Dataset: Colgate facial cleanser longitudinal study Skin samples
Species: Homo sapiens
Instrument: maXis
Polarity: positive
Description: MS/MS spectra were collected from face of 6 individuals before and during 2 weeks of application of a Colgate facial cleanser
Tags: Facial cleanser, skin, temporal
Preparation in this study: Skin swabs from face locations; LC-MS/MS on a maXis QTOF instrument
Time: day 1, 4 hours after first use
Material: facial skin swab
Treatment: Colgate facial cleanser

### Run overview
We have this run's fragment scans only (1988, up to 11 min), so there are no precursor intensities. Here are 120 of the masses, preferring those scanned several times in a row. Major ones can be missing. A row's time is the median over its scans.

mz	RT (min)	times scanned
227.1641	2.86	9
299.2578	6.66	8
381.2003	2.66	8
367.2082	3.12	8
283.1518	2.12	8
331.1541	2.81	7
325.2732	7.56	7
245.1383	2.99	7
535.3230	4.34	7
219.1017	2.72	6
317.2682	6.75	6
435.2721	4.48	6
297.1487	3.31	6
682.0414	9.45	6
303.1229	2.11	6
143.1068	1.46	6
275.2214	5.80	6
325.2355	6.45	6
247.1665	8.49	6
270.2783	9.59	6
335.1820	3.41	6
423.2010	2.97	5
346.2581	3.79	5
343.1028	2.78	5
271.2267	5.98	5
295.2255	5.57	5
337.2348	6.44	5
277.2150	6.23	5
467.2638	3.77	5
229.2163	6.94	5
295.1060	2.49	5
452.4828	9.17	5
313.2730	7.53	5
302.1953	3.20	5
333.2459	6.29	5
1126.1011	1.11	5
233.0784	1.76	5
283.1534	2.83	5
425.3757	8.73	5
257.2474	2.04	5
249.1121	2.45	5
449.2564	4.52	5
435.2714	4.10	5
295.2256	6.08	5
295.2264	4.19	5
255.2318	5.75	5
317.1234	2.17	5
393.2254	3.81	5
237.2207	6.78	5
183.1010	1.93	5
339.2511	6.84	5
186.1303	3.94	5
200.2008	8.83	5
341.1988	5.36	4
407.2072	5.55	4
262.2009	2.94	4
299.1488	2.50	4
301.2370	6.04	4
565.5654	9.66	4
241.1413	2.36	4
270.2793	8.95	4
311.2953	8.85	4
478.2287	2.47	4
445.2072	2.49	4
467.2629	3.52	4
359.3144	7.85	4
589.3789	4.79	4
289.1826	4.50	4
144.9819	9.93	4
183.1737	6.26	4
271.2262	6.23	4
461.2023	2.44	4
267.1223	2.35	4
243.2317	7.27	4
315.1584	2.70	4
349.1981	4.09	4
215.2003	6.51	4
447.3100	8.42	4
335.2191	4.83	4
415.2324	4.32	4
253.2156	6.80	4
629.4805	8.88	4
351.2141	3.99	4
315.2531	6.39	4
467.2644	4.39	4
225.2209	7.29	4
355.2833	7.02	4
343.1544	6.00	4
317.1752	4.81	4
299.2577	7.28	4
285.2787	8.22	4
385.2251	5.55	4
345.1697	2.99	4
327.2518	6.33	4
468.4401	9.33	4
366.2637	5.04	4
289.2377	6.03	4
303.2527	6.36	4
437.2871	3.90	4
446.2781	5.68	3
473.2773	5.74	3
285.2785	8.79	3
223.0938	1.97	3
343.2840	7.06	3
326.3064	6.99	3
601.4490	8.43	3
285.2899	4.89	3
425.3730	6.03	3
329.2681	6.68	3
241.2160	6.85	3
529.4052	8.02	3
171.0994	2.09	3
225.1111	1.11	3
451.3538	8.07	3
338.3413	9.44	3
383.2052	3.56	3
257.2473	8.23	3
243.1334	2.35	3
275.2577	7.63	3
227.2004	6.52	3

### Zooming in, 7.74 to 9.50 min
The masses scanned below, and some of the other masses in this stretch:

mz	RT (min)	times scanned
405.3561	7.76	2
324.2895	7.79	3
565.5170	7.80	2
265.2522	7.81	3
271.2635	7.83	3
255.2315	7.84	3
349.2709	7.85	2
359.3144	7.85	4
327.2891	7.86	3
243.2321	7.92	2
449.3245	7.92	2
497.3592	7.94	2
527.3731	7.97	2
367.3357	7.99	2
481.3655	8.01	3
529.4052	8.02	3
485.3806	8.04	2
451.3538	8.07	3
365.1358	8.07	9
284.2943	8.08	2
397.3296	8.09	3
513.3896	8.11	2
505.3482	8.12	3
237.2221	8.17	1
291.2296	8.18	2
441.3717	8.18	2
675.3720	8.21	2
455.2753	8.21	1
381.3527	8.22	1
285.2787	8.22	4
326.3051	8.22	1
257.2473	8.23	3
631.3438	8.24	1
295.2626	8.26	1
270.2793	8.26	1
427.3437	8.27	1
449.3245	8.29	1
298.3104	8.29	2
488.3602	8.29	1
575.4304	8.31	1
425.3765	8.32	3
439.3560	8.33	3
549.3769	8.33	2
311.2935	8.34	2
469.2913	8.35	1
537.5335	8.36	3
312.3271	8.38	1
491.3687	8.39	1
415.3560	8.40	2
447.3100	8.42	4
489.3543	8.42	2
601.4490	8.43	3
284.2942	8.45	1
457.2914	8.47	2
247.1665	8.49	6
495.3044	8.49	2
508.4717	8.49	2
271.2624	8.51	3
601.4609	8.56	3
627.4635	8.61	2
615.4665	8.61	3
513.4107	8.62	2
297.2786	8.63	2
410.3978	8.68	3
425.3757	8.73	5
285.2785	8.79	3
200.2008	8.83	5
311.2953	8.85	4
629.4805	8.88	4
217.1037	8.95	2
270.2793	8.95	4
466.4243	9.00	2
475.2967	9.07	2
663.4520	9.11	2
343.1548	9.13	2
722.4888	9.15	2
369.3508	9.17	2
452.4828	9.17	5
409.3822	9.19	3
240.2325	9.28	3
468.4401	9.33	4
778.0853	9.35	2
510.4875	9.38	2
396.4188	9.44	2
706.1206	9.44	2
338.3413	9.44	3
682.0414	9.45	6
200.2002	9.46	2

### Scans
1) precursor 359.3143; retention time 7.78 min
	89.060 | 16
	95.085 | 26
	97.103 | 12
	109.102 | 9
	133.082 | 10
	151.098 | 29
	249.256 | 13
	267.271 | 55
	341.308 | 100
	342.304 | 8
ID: The ion is C21H43O4+. This scan alone may not settle the call.

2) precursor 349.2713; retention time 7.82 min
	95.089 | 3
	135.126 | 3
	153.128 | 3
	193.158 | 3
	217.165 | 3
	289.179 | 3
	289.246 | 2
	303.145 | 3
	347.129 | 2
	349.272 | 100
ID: The ion is C22H37O3+. This scan alone may not settle the call.

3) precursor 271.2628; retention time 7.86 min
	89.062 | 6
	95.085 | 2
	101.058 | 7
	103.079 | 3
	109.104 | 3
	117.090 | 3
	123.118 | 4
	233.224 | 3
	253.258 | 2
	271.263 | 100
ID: The ion is C17H35O2+.

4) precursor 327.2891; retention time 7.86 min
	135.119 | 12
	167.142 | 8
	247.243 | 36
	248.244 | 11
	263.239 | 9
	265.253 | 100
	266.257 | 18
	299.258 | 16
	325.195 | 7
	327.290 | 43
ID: Likely formula C20H38O3 ([M+H]+, ion C20H39O3+). This scan alone may not settle the call.

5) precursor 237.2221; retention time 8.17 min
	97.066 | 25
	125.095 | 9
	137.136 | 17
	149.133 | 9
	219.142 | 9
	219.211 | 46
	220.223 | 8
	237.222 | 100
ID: Likely formula C16H28O ([M+H]+, ion C16H29O+).
Possible structures for C16H28O [M+H]+ (probability):
  Isobornyl cyclohexanol, CC1C2CC(CC2C2CCCC(O)C2)C1(C)C (43%)
  none of these (57%)

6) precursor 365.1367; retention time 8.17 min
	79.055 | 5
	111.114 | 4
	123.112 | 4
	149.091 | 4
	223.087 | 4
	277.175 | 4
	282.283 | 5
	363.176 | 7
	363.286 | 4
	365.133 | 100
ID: Best ion formula, uncertain: C20H22NaO5+. This scan alone may not settle the call.

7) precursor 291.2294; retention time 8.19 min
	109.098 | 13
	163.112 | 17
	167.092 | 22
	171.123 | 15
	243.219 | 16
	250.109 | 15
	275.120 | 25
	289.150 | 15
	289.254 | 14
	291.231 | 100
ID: The ion is C17H32NaO2+. This ion alone may not settle the call.

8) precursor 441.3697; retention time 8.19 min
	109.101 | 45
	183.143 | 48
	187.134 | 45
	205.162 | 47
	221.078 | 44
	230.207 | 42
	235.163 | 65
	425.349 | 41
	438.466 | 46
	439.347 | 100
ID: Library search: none. Formula: undetermined. Low-mass fragments fit 109.101 C8H13+.

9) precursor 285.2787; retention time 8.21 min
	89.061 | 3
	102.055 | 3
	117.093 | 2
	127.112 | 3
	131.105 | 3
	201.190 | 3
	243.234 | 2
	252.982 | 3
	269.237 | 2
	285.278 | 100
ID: Best ion formula, uncertain: C18H37O2+.

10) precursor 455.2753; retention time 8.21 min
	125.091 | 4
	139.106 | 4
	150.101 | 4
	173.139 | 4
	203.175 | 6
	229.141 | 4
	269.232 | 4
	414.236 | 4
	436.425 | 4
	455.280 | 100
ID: Best ion formula, uncertain: C26H40NaO5+. This ion alone may not settle the call.

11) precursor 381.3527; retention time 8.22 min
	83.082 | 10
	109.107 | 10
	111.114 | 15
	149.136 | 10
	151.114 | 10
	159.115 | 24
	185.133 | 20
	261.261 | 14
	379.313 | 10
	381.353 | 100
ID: Best ion formula, uncertain: C28H45+. This scan alone may not settle the call.

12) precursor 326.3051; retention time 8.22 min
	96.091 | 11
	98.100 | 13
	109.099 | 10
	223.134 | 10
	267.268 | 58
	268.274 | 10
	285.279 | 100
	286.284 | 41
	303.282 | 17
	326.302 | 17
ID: The ion is C20H40NO2+. This scan alone may not settle the call.

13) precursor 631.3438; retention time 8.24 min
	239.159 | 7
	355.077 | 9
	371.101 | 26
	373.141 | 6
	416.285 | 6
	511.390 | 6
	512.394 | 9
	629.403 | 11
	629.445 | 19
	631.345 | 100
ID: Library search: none. Formula: undetermined.

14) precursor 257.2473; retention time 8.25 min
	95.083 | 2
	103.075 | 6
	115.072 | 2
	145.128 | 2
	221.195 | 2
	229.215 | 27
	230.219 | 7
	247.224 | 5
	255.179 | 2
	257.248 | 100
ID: Tentatively Ethyl myristate, CCCCCCCCCCCCCC(=O)OCC or a related isomer (C16H32O2, [M+H]+). Class: Fatty Acyls.

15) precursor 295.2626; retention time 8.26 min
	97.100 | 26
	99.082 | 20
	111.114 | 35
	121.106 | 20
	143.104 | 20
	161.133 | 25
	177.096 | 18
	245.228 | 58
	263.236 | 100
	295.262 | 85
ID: Tentatively the lipid FA 18:2 methyl ester (C19H34O2, [M+H]+).

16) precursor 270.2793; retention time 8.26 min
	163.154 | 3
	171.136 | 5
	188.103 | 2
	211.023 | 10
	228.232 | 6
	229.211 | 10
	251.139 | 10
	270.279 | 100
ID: The ion is C17H36NO+. This scan alone may not settle the call.

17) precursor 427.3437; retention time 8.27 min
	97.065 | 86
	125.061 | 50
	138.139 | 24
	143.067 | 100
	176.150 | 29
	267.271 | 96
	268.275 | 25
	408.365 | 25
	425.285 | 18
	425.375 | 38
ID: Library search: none. Formula: undetermined. Low-mass fragments fit 125.061 C7H9O2+.

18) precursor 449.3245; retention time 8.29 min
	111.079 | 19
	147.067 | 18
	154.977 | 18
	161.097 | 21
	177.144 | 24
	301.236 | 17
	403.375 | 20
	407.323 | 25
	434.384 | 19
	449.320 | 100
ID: The ion is C25H46NaO5+. This ion alone may not settle the call.

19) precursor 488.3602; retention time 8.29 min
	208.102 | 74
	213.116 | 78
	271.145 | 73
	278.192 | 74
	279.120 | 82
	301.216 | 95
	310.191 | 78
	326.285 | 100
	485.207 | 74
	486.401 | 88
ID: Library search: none. Formula: undetermined.

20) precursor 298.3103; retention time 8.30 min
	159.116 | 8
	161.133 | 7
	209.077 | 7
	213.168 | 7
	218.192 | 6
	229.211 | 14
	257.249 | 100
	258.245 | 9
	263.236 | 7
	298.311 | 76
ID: Best ion formula, uncertain: C19H40NO+. Much of the strong signal is not assigned to this ion.

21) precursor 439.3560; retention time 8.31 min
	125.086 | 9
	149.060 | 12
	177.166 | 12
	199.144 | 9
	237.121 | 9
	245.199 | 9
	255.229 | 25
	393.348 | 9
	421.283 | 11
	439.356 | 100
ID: Best ion formula, uncertain: C30H47O2+.

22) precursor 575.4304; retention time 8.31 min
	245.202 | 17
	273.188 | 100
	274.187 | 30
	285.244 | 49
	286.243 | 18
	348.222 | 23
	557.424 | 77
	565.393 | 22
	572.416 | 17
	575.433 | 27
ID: Best ion formula, uncertain: C35H59O6+. This scan alone may not settle the call. Much of the strong signal is not assigned to this ion.

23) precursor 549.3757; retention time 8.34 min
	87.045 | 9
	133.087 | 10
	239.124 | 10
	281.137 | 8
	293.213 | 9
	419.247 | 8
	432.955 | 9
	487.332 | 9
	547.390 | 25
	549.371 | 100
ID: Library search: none. Formula: undetermined. Low-mass fragments fit 87.045 C4H7O2+.

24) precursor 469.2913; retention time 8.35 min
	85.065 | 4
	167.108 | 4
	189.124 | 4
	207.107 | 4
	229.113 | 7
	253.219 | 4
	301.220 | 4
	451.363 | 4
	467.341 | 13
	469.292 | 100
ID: Best ion formula, uncertain: C27H42NaO5+. This ion alone may not settle the call.

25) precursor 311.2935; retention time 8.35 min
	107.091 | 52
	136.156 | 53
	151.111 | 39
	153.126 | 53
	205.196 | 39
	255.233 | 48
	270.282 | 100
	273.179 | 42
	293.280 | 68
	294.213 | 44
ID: Likely formula C20H38O2 ([M+H]+, ion C20H39O2+). Much of the strong signal is not assigned to this ion.

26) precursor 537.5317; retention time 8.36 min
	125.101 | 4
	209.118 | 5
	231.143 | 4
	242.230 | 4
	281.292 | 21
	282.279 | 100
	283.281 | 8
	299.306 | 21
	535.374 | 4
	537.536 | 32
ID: Tentatively N-[2-(hexadecanoylamino)ethyl]hexadecanamide, CCCCCCCCCCCCCCCC(=O)NCCNC(=O)CCCCCCCCCCCCCCC or a related isomer (C34H68N2O2, [M+H]+). Class: Fatty Acyls. This scan alone may not settle the call.

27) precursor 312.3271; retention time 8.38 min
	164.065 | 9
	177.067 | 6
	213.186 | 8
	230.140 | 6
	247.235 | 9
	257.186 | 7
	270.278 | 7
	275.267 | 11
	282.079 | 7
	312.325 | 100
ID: Best ion formula, uncertain: C20H42NO+. This scan alone may not settle the call.

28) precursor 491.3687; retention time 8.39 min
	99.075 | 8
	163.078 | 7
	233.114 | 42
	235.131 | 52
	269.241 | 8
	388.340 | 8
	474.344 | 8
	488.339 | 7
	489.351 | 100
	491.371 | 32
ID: Best ion formula, uncertain: C30H51O5+. This scan alone may not settle the call. Much of the strong signal is not assigned to this ion.

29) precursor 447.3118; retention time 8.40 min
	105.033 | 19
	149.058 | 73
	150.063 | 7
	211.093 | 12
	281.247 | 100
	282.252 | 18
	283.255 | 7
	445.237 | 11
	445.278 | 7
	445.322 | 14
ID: The ion is C27H43O5+. This scan alone may not settle the call. Much of the strong signal is not assigned to this ion.

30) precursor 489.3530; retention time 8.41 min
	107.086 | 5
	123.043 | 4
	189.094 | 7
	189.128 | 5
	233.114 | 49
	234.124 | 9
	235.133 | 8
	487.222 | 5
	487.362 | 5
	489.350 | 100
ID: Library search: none. Candidate ion formulas, none certain: C25H49N2O7+, score 0.13. Low-mass fragments fit 107.086 C8H11+.

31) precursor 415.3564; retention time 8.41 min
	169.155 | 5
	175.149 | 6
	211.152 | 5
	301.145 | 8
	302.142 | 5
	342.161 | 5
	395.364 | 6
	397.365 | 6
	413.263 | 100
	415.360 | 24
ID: Best ion formula, uncertain: C28H47O2+. This scan alone may not settle the call. Much of the strong signal is not assigned to this ion.

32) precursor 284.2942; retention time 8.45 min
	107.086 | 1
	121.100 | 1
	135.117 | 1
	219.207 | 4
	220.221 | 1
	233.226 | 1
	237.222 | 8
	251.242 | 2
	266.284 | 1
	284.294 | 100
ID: Best ion formula, uncertain: C18H38NO+. This scan alone may not settle the call.

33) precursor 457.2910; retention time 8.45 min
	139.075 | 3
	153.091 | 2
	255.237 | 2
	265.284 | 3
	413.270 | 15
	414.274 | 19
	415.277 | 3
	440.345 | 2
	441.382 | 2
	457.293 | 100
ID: Likely formula C26H42O5 ([M+Na]+, ion C26H42NaO5+). Class: Benzene and substituted derivatives. This ion alone may not settle the call.

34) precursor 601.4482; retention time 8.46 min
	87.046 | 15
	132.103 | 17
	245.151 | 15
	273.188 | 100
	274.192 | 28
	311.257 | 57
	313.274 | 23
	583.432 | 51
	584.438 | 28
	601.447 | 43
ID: Best ion formula, uncertain: C37H61O6+. This scan alone may not settle the call.

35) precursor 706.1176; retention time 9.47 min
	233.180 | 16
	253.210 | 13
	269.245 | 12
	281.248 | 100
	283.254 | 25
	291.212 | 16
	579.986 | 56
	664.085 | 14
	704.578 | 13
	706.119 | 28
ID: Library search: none. Formula: undetermined.

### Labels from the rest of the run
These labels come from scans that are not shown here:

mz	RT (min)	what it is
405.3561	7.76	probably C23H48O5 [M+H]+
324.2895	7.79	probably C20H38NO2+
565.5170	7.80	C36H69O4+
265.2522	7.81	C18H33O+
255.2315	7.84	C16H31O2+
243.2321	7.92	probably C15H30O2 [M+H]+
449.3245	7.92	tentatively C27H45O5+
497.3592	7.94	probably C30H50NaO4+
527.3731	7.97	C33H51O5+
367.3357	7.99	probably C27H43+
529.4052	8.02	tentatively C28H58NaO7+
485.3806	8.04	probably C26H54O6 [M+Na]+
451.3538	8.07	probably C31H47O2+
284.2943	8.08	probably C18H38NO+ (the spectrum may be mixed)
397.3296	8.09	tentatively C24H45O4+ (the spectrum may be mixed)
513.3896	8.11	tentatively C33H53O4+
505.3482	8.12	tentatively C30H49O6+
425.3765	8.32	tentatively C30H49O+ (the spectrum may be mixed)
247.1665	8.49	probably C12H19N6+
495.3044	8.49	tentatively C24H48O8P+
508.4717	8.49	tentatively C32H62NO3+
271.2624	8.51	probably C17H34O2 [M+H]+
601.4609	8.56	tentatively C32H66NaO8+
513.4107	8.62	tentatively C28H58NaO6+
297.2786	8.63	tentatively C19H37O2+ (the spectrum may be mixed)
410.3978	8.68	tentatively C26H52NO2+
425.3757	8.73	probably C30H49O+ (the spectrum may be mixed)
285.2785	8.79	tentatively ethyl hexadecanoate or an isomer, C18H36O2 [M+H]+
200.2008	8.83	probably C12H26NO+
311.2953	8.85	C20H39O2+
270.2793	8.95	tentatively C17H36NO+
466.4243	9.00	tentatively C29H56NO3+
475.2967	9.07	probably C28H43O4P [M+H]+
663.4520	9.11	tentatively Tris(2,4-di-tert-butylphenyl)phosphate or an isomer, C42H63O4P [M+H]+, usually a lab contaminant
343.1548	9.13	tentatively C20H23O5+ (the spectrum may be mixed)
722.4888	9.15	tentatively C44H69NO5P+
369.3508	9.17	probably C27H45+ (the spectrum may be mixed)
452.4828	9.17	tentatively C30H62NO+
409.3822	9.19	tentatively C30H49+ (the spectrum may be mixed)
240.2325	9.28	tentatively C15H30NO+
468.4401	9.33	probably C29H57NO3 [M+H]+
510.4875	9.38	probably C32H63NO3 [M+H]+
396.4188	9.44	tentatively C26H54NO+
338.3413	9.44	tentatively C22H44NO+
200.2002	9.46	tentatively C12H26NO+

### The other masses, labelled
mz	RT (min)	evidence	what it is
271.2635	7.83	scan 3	probably C17H35O2+
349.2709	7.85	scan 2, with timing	probably C22H37O3+, though it may just be [M+Na]+ of the molecule that gives 327.2891 (C20H38O3)
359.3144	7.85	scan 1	probably C21H43O4+
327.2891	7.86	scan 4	probably C20H38O3 [M+H]+
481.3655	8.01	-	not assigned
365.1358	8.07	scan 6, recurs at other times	tentatively C20H22NaO5+ (perhaps background, or a peak's tail)
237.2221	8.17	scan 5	probably C16H28O [M+H]+
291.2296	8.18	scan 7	probably C17H32NaO2+
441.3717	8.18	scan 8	not assigned
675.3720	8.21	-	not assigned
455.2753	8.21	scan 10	tentatively C26H40NaO5+
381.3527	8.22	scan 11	tentatively C28H45+
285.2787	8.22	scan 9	tentatively C18H37O2+
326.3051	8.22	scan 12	probably C20H40NO2+
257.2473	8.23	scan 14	tentatively Ethyl myristate or an isomer, C16H32O2 [M+H]+
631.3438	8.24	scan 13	not assigned
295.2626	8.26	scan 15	tentatively FA 18:2 methyl ester, C19H34O2 [M+H]+
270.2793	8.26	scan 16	probably C17H36NO+
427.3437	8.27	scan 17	not assigned
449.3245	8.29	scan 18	probably C25H46NaO5+
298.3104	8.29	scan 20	tentatively C19H40NO+ (the spectrum may be mixed)
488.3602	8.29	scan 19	not assigned
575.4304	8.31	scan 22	tentatively C35H59O6+ (the spectrum may be mixed)
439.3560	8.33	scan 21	tentatively C30H47O2+
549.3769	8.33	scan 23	not assigned
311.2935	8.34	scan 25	probably C20H38O2 [M+H]+ (the spectrum may be mixed)
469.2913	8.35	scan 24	tentatively C27H42NaO5+
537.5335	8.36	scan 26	tentatively N-[2-(hexadecanoylamino)ethyl]hexadecanamide or an isomer, C34H68N2O2 [M+H]+, usually a lab contaminant
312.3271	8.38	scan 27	tentatively C20H42NO+
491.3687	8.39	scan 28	tentatively C30H51O5+ (the spectrum may be mixed)
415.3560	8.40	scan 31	tentatively C28H47O2+ (the spectrum may be mixed)
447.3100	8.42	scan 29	probably C27H43O5+ (the spectrum may be mixed)
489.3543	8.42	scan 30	not assigned
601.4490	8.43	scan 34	tentatively C37H61O6+
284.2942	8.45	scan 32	tentatively C18H38NO+
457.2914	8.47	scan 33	probably C26H42O5 [M+Na]+
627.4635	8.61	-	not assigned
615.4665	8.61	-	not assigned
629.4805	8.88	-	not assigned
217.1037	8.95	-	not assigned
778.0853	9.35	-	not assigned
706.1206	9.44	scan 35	not assigned
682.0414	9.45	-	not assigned